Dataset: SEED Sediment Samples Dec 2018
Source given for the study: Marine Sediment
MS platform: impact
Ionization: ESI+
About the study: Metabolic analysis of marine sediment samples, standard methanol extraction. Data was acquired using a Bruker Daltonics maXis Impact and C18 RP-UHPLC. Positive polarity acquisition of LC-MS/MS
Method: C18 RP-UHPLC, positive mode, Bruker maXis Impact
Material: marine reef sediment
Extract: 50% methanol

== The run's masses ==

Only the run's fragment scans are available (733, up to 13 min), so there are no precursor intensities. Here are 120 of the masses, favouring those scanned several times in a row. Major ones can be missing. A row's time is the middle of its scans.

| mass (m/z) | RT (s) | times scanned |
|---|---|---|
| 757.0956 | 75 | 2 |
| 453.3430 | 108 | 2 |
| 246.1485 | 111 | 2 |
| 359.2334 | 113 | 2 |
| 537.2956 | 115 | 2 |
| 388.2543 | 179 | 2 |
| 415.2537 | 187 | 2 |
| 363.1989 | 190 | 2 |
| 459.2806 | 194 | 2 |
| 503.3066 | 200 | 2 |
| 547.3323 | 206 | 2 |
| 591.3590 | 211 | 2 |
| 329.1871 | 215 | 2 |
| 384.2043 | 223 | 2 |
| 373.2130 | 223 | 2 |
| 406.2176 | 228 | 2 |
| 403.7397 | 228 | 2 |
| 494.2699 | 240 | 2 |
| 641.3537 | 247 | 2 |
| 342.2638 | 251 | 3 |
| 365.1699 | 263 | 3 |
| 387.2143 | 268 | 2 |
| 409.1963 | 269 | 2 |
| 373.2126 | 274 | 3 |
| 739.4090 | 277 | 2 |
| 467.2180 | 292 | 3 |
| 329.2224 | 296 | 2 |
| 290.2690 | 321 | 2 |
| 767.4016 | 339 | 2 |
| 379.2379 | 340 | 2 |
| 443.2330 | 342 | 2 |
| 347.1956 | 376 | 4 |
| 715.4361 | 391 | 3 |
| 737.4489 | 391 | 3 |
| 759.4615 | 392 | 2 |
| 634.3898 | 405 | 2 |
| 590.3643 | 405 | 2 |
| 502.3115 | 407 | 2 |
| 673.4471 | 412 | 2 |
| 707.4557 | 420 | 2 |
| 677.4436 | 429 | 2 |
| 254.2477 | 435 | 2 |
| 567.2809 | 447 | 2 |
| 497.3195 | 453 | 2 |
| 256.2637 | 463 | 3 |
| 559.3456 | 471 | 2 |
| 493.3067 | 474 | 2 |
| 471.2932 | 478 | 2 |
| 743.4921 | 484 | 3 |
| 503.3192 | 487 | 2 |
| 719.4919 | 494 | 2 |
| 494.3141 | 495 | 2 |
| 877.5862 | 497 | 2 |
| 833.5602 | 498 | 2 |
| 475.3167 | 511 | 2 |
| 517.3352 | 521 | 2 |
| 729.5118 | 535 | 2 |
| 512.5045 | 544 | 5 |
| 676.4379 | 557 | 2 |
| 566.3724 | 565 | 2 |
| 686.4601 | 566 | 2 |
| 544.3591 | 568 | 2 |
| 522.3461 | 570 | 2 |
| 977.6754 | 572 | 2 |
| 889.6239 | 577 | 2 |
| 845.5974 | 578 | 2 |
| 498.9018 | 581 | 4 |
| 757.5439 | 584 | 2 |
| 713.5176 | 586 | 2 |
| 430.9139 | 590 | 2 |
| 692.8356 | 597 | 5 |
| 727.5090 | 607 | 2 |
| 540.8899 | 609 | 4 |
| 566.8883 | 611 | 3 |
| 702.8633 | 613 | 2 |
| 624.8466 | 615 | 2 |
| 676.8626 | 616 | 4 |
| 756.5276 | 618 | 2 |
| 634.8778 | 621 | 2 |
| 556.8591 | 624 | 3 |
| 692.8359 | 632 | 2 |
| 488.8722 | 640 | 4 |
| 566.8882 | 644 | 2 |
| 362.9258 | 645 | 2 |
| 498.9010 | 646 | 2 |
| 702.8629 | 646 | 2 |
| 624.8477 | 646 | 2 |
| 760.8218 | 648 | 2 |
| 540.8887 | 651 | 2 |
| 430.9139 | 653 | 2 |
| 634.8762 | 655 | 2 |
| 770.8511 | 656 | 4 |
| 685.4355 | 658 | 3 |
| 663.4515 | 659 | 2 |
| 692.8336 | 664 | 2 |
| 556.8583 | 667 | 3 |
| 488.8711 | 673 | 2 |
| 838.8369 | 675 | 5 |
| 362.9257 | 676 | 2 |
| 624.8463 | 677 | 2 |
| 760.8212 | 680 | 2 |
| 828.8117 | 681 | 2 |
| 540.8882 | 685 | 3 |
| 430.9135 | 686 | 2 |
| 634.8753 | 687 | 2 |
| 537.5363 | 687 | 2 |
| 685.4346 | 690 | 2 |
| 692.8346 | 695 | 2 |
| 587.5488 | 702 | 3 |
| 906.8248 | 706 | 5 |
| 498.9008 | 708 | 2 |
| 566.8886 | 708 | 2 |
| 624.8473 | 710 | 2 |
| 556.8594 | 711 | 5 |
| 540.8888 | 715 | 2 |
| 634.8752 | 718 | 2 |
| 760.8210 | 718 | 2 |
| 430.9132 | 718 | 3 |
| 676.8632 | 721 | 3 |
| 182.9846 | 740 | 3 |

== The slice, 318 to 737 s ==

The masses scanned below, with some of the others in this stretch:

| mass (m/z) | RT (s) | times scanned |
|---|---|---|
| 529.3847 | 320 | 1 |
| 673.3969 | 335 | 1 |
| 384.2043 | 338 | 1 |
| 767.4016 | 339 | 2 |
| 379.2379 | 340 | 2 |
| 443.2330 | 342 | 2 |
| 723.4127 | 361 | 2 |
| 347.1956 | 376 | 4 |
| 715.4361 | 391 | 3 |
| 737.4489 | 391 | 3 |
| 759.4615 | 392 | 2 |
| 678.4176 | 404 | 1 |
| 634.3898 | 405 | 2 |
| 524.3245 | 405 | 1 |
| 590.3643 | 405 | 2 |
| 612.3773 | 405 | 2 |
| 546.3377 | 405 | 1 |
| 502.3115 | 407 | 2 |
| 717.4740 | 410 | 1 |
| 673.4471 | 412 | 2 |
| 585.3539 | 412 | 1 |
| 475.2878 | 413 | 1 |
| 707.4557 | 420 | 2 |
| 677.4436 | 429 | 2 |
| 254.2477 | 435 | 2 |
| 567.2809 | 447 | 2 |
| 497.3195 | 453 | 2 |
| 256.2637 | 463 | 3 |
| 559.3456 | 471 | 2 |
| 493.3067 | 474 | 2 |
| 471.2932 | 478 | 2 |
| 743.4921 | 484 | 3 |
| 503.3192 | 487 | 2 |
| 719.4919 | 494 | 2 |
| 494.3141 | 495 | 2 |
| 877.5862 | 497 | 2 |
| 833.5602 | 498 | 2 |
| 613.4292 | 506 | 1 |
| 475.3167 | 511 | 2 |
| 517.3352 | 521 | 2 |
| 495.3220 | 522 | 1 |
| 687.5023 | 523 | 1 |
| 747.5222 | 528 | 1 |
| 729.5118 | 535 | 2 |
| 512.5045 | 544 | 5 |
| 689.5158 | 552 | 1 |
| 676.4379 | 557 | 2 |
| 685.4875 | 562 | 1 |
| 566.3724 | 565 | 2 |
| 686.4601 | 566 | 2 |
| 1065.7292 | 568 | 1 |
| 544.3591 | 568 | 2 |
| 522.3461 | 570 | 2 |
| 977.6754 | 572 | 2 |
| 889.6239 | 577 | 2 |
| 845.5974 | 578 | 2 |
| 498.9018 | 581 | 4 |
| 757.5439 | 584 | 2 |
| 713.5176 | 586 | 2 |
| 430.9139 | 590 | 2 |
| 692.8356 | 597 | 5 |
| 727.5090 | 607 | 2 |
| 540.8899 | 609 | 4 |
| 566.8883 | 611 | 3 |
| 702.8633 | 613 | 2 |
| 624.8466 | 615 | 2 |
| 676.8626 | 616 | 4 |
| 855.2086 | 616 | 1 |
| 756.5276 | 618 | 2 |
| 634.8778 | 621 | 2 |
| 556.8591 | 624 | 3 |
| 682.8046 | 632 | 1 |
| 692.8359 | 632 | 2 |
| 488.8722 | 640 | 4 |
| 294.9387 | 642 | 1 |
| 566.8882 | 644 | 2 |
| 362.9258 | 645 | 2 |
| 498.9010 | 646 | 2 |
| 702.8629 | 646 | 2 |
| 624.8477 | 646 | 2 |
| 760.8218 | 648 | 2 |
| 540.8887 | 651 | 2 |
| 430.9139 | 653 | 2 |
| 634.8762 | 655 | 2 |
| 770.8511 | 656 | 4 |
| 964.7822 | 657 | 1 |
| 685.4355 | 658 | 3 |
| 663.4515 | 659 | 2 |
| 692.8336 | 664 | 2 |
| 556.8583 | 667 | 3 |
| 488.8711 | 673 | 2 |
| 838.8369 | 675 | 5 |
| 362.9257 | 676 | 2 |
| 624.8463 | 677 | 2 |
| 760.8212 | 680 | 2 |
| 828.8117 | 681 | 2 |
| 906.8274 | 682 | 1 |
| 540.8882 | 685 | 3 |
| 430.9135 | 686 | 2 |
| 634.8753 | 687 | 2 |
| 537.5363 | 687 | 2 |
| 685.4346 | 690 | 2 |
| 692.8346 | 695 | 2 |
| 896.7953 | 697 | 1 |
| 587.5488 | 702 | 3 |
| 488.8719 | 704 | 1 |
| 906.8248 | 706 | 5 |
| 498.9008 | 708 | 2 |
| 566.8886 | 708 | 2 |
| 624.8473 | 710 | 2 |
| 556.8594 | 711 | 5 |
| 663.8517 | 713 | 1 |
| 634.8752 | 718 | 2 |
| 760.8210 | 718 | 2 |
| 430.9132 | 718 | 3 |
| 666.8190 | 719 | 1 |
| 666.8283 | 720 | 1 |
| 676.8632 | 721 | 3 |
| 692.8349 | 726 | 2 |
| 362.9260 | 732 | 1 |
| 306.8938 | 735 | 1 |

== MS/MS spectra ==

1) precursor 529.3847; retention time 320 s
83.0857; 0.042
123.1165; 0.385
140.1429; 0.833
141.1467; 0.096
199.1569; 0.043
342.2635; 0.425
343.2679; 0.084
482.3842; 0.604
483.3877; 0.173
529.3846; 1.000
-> Ion formula probably C28H53N2O7+. Estimated probability 0.58.
Annotated peaks:
529.3846: precursor
342.2635: C19H36NO4+
140.1429: C9H18N+
123.1165: C9H15+
83.0857: C6H11+

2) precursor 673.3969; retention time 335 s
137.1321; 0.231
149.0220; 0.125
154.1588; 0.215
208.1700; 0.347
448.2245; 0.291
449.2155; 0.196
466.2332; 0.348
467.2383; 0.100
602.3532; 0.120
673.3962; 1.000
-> Ion formula probably C39H53N4O6+. Estimated probability 0.59.
Annotated peaks:
673.3962: precursor
466.2332: C26H32N3O5+
448.2245: C28H32O5+•
208.1700: C13H22NO+
154.1588: C10H20N+
137.1321: C10H17+

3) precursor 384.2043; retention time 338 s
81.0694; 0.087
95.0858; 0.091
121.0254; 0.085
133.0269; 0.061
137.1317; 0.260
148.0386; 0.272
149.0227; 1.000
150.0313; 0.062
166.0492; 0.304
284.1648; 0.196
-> Fragments with one fitting formula: 95.0858 C7H11+, 81.0694 C6H9+.

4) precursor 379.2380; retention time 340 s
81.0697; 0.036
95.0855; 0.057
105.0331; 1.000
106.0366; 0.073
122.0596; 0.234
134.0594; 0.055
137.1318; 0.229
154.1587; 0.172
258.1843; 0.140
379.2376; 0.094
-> Tentatively N-[(5-benzamido-1,3,3-trimethylcyclohexyl)methyl]benzamide, CC1(C)CC(NC(=O)c2ccccc2)CC(C)(CNC(=O)c2ccccc2)C1 (C24H30N2O2, [M+H]+). Estimated probability 0.65.
Possible structures for C24H30N2O2 [M+H]+ (probability):
0.65 N-[(5-benzamido-1,3,3-trimethylcyclohexyl)methyl]benzamide, CC1(C)CC(NC(=O)c2ccccc2)CC(C)(CNC(=O)c2ccccc2)C1
0.04 N-[4-(2-benzamidopropan-2-yl)-1-methylcyclohexyl]benzamide, CC1(NC(=O)c2ccccc2)CCC(C(C)(C)NC(=O)c2ccccc2)CC1
0.31 not listed
Annotated peaks:
379.2376: precursor
258.1843: C17H24NO+
154.1587: C10H20N+
137.1318: C10H17+
134.0594: C8H8NO+
122.0596: C7H8NO+
105.0331: C7H5O+
95.0855: C7H11+

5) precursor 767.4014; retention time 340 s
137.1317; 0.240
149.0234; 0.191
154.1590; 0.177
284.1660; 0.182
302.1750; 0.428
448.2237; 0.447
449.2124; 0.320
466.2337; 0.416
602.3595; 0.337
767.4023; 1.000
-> Ion C44H55N4O8+, likely [M+H]+ of C44H54N4O8; structure open. Estimated probability 0.81.
Annotated peaks:
767.4023: precursor
466.2337: C26H32N3O5+
302.1750: C18H24NO3+
154.1590: C10H20N+
149.0234: C8H5O3+
137.1317: C10H17+

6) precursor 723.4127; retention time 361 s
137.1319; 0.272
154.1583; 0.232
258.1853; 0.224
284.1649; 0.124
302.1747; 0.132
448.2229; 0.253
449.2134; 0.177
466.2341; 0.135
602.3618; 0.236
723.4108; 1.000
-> Ion C43H55N4O6+, likely [M+H]+ of C43H54N4O6; structure open. Estimated probability 0.80.
Annotated peaks:
723.4108: precursor
602.3618: C41H48NO3+
466.2341: C26H32N3O5+
448.2229: C26H30N3O4+
302.1747: C18H24NO3+
284.1649: C18H22NO2+
258.1853: C17H24NO+
154.1583: C10H20N+
137.1319: C10H17+

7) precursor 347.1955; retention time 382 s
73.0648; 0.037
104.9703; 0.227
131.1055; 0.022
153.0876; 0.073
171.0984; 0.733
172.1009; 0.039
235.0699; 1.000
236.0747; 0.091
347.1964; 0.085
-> Ion formula probably C15H33NaO5P+. Estimated probability 0.82.
Annotated peaks:
347.1964: precursor
235.0699: C7H17NaO5P+
153.0876: C7H14NaO2+
104.9703: H3NaO3P+

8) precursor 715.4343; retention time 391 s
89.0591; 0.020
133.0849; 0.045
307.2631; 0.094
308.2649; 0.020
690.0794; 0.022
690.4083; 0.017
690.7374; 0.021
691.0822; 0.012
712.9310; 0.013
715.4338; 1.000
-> Fragments with one fitting formula: 89.0591 C4H9O2+. Often a marker: 89.0591 (polyethylene glycol unit); isomers are possible.

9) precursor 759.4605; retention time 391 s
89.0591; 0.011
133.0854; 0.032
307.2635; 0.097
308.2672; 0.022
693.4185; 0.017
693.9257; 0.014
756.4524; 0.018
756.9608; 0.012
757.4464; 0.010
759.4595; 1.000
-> Fragments with one fitting formula: 133.0854 C6H13O3+, 89.0591 C4H9O2+. Often a marker: 133.0854 (polyethylene glycol unit); isomers are possible.

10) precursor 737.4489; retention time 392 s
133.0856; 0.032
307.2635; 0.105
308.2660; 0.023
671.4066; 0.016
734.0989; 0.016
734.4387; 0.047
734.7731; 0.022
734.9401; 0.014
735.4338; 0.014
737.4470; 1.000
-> Fragments with one fitting formula: 133.0856 C6H13O3+. Often a marker: 133.0856 (polyethylene glycol unit); isomers are possible.

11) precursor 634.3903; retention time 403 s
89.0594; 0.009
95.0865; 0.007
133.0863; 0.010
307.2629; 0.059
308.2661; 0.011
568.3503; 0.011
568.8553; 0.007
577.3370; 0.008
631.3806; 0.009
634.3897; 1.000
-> Fragments with one fitting formula: 133.0863 C6H13O3+, 89.0594 C4H9O2+. Often a marker: 133.0863 (polyethylene glycol unit); isomers are possible.

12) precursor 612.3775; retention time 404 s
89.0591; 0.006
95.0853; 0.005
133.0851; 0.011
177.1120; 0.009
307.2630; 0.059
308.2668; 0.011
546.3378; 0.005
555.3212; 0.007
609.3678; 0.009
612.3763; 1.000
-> Fragments with one fitting formula: 95.0853 C7H11+, 89.0591 C4H9O2+.

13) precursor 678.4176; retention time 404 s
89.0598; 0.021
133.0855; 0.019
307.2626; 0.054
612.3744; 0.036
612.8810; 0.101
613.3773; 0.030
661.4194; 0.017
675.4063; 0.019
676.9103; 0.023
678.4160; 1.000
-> Fragments with one fitting formula: 133.0855 C6H13O3+, 89.0598 C4H9O2+. Often a marker: 133.0855 (polyethylene glycol unit), 89.0598 (polyethylene glycol unit); isomers are possible.

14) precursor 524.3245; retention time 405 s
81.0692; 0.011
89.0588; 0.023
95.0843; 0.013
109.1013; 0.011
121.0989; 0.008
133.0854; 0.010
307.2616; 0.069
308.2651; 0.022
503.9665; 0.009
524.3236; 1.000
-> Fragments with one fitting formula: 133.0854 C6H13O3+, 109.1013 C8H13+, 81.0692 C6H9+.

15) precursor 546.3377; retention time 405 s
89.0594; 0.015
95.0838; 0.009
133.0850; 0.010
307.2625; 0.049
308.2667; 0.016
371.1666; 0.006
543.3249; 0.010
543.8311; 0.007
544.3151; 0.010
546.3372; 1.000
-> Fragments with one fitting formula: 89.0594 C4H9O2+. Often a marker: 89.0594 (polyethylene glycol unit); isomers are possible.

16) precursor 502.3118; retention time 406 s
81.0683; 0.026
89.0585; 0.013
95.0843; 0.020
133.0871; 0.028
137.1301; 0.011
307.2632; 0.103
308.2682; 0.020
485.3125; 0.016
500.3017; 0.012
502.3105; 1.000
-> Not annotated.

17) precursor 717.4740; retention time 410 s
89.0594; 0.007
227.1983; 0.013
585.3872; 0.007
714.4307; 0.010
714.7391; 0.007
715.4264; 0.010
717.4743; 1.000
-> Ion formula probably C44H66N2O4P+. A better scan would help confirm this.

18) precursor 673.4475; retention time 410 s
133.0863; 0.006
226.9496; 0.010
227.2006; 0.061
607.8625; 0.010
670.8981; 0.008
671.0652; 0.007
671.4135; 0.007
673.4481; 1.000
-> Ranked ion formulas (unconfirmed): C43H61O6+ 0.22. Fragments with one fitting formula: 133.0863 C6H13O3+.

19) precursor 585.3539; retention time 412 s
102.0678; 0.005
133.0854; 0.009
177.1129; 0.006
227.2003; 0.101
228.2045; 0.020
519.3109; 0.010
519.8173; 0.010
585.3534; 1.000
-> Ranked ion formulas (unconfirmed): C33H49N2O7+ 0.12. Fragments with one fitting formula: 133.0854 C6H13O3+.

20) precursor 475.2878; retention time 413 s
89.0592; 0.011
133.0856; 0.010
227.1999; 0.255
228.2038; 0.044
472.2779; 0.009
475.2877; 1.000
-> Ranked ion formulas (unconfirmed): C28H43O4S+ 0.57. If right, neutral C28H42O4S, [M+H]+.

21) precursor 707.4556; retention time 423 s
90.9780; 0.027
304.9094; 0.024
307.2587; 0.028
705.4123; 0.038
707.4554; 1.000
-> Ion formula probably C34H68NaO13+. A better scan would help confirm this.

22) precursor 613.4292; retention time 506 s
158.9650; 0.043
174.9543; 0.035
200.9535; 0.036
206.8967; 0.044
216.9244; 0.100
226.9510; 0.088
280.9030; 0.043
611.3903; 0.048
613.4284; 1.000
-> Ion formula probably C32H62NaO9+. Another ion of the same compound would help confirm this.

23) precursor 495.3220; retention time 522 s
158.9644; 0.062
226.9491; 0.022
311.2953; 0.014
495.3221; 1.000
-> Ion formula probably C30H43N2O4+.

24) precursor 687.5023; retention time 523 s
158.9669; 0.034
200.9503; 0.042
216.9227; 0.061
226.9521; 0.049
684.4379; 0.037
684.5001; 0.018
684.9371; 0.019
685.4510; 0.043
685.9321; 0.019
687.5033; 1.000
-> Likely inorganic or metal-containing ion. Estimated probability 0.80.

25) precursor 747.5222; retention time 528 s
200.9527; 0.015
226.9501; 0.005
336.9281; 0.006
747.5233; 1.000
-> Ion formula probably C38H76NaO12+. A better scan would help confirm this.

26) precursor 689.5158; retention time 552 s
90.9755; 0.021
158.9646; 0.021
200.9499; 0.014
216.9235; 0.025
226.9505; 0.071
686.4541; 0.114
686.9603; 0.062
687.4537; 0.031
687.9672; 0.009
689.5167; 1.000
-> Likely inorganic or metal-containing ion. Estimated probability 0.80.

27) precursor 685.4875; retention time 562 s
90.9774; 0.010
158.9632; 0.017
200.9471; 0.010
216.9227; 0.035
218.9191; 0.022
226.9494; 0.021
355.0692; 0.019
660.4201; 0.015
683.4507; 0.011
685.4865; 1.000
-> Likely siloxane background ion. A better scan would help confirm this. Estimated probability 0.86.

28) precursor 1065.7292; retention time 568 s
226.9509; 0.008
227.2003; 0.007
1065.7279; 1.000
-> Ion formula probably C56H105O18+. Another ion of the same compound would help confirm this.

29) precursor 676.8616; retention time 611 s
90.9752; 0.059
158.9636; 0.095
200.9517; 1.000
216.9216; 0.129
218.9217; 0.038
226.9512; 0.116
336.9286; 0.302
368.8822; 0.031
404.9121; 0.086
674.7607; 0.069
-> Likely inorganic or metal-containing ion. Estimated probability 0.80.

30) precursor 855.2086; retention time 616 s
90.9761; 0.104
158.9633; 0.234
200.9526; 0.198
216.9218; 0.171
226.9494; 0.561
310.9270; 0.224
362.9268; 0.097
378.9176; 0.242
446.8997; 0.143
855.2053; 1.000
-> Likely siloxane background ion. A better scan would help confirm this. Estimated probability 0.93.

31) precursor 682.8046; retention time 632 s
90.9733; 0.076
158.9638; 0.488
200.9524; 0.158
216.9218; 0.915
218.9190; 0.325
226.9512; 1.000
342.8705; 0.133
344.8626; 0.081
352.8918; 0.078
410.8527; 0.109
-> Likely inorganic or metal-containing ion. Estimated probability 0.80.

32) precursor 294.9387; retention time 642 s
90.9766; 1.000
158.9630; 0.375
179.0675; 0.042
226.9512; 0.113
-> Likely salt cluster ion. Estimated probability 0.80.

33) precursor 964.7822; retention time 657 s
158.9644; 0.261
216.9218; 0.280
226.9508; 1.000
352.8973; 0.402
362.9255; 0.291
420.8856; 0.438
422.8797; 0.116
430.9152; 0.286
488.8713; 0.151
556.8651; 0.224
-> Likely salt cluster ion: C13H13O26ClNa15+. Estimated probability 0.72.

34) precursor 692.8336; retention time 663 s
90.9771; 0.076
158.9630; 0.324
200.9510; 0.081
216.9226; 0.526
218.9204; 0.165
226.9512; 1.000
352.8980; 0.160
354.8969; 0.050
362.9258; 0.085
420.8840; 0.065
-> Likely inorganic or metal-containing ion. Estimated probability 0.80.

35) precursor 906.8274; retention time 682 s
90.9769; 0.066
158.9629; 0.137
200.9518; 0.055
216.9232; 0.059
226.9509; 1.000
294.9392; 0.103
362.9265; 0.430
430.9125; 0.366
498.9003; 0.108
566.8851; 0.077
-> Likely salt cluster ion. Estimated probability 0.90.

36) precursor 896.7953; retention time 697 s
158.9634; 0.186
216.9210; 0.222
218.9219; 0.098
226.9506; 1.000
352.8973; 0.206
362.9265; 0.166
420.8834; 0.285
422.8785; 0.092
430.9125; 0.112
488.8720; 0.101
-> Likely salt cluster ion: C12H12O24ClNa14+. Estimated probability 0.59.

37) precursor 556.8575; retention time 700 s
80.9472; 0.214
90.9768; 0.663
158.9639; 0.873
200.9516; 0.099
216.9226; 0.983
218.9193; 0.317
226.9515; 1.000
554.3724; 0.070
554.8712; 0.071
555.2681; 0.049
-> Likely inorganic or metal-containing ion. Estimated probability 0.80.

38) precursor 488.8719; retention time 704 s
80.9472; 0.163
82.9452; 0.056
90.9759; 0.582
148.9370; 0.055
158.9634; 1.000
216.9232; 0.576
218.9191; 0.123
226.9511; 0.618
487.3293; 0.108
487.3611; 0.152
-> Likely inorganic or metal-containing ion. Estimated probability 0.80.

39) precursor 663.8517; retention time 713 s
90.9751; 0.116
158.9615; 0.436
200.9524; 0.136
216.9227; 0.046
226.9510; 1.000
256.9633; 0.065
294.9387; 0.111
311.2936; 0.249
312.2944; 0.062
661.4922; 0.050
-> Likely inorganic or metal-containing ion. Estimated probability 0.80.

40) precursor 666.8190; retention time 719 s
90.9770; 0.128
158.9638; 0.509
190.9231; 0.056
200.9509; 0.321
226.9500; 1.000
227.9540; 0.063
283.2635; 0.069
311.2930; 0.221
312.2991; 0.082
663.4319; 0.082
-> Likely inorganic or metal-containing ion. Estimated probability 0.80.

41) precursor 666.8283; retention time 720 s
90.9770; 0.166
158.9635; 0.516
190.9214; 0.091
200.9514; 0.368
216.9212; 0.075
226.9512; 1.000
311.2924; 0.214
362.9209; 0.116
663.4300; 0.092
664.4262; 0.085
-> Likely inorganic or metal-containing ion. Estimated probability 0.80.

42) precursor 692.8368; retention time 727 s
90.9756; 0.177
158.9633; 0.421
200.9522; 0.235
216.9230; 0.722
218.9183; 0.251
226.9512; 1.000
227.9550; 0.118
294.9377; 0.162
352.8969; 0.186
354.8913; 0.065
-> Likely inorganic or metal-containing ion. Estimated probability 0.80.

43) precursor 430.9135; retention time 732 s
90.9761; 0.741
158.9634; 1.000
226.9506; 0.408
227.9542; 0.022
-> Likely salt cluster ion. Estimated probability 0.84.

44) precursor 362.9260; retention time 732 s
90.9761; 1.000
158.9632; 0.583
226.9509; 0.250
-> Likely salt cluster ion. Estimated probability 0.80.

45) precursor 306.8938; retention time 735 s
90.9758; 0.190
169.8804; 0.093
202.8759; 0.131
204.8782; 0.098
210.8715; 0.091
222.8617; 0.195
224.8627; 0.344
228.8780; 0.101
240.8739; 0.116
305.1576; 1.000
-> Likely inorganic or metal-containing ion. A better scan would help confirm this. Estimated probability 0.78.

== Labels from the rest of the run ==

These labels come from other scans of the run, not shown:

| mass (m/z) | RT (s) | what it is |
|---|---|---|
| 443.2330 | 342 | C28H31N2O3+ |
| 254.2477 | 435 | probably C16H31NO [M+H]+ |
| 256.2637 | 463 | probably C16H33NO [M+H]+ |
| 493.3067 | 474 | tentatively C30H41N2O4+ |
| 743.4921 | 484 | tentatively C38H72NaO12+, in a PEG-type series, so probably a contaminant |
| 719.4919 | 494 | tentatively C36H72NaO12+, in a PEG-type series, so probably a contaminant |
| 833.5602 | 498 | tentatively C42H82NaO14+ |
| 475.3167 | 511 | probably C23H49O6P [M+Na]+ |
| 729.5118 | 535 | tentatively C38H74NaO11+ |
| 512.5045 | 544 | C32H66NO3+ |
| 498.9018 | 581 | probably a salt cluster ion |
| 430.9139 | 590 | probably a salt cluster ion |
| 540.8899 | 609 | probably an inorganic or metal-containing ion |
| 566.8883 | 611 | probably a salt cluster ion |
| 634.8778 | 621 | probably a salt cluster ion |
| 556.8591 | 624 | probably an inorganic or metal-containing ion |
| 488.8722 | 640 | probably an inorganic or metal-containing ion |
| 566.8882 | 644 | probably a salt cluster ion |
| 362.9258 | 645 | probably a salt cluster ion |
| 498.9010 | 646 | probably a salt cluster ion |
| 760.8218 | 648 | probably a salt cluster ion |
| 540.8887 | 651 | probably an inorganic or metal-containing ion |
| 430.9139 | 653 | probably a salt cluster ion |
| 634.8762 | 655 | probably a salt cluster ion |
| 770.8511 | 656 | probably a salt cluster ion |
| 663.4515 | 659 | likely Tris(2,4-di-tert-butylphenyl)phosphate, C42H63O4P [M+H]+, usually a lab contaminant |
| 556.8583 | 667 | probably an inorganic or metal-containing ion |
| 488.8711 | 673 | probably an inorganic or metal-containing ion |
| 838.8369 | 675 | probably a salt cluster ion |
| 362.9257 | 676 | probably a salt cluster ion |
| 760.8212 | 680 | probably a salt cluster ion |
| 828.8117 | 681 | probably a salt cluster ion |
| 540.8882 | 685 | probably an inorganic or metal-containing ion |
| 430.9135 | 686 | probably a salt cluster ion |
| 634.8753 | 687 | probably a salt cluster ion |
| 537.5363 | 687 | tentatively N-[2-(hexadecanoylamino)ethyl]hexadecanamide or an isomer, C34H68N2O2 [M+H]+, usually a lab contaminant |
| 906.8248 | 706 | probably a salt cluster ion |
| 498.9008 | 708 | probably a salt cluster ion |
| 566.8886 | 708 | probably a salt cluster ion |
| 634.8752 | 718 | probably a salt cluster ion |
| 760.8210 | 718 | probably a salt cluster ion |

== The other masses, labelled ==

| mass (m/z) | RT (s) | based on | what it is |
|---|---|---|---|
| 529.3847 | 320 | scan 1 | tentatively C28H53N2O7+ |
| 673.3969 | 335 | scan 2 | tentatively C39H53N4O6+ |
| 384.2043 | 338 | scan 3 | unlabelled |
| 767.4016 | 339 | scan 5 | probably C44H54N4O8 [M+H]+ |
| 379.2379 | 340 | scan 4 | tentatively N-[(5-benzamido-1,3,3-trimethylcyclohexyl)methyl]benzamide, C24H30N2O2 [M+H]+, usually a lab contaminant |
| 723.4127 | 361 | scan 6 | probably C43H54N4O6 [M+H]+ |
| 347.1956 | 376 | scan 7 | tentatively C15H33NaO5P+ |
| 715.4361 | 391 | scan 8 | unlabelled |
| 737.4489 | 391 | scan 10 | unlabelled |
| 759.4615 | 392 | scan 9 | unlabelled |
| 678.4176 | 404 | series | probably an ethoxylated polymer, one of a series 44.026 Da apart in neutral mass |
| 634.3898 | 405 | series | probably an ethoxylated polymer, one of a series 44.026 Da apart in neutral mass |
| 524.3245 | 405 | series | probably an ethoxylated polymer, one of a series 44.026 Da apart in neutral mass |
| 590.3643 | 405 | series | probably an ethoxylated polymer, one of a series 44.026 Da apart in neutral mass |
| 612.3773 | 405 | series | probably an ethoxylated polymer, one of a series 44.026 Da apart in neutral mass |
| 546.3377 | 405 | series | probably an ethoxylated polymer, one of a series 44.026 Da apart in neutral mass |
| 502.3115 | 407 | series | probably an ethoxylated polymer, one of a series 44.026 Da apart in neutral mass |
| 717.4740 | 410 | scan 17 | tentatively C44H66N2O4P+ |
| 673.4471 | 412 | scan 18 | unlabelled |
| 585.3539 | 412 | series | probably an ethoxylated polymer, one of a series 44.026 Da apart in neutral mass |
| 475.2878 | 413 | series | probably an ethoxylated polymer, one of a series 44.026 Da apart in neutral mass |
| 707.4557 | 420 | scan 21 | tentatively C34H68NaO13+, in a PEG-type series, so probably a contaminant |
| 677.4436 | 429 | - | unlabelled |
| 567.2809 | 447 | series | probably an ethoxylated polymer, one of a series 44.026 Da apart in neutral mass |
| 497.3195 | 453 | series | probably an ethoxylated polymer, one of a series 44.026 Da apart in neutral mass |
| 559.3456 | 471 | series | probably an ethoxylated polymer, one of a series 44.026 Da apart in neutral mass |
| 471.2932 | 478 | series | probably an ethoxylated polymer, one of a series 44.026 Da apart in neutral mass |
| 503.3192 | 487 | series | probably an ethoxylated polymer, one of a series 44.026 Da apart in neutral mass |
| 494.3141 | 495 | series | probably an ethoxylated polymer, one of a series 44.026 Da apart in neutral mass |
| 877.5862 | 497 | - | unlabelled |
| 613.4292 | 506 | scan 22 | tentatively C32H62NaO9+ |
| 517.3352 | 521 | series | probably an ethoxylated polymer, one of a series 44.026 Da apart in neutral mass |
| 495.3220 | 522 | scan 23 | tentatively C30H43N2O4+ |
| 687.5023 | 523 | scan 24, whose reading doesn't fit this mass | unlabelled |
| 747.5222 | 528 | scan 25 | tentatively C38H76NaO12+ |
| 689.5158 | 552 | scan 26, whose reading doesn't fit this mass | unlabelled |
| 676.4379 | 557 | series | probably an ethoxylated polymer, one of a series 44.026 Da apart in neutral mass |
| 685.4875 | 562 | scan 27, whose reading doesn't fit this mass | unlabelled |
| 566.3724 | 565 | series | probably an ethoxylated polymer, one of a series 44.026 Da apart in neutral mass |
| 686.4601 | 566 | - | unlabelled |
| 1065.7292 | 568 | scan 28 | tentatively C56H105O18+, in a PEG-type series, so probably a contaminant |
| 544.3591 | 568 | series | probably an ethoxylated polymer, one of a series 44.026 Da apart in neutral mass |
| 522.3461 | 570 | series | probably an ethoxylated polymer, one of a series 44.026 Da apart in neutral mass |
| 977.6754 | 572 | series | probably an ethoxylated polymer, one of a series 44.026 Da apart in neutral mass |
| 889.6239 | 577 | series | probably an ethoxylated polymer, one of a series 44.026 Da apart in neutral mass |
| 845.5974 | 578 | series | probably an ethoxylated polymer, one of a series 44.026 Da apart in neutral mass |
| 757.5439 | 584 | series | probably an ethoxylated polymer, one of a series 44.026 Da apart in neutral mass |
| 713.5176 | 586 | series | probably an ethoxylated polymer, one of a series 44.026 Da apart in neutral mass |
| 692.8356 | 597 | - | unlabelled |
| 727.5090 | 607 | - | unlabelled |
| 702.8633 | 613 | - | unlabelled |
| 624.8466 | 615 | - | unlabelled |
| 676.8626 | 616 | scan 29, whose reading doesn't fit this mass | unlabelled |
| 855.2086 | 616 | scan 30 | probably a siloxane background ion |
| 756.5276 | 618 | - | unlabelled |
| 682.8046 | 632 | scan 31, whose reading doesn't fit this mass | unlabelled |
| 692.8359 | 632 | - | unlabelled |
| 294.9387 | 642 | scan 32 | probably a salt cluster ion |
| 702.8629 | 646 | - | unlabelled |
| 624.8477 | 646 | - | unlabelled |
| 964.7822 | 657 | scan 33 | probably a salt cluster ion |
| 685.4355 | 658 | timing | probably [M+Na]+ of the molecule that gives 663.4515 (likely Tris(2,4-di-tert-butylphenyl)phosphate), usually a lab contaminant |
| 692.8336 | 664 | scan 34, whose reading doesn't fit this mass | unlabelled |
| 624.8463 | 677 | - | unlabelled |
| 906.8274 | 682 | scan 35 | probably a salt cluster ion |
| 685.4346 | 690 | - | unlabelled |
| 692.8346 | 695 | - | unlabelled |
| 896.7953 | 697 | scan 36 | probably a salt cluster ion |
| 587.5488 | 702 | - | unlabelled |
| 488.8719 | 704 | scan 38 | probably an inorganic or metal-containing ion |
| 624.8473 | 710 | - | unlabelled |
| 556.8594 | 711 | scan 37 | probably an inorganic or metal-containing ion |
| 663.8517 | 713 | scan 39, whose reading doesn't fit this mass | unlabelled |
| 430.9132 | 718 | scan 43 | probably a salt cluster ion |
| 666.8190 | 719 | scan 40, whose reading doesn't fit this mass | unlabelled |
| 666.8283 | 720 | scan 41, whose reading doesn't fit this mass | unlabelled |
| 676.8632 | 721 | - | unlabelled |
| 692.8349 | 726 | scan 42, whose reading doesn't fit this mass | unlabelled |
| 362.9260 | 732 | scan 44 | probably a salt cluster ion |
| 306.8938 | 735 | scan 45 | probably an inorganic or metal-containing ion |

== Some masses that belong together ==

- At 659 s, 2 masses probably come from one molecule, likely Tris(2,4-di-tert-butylphenyl)phosphate (C42H63O4P), usually a lab contaminant: 663.4515 [M+H]+ and 685.4355 [M+Na]+.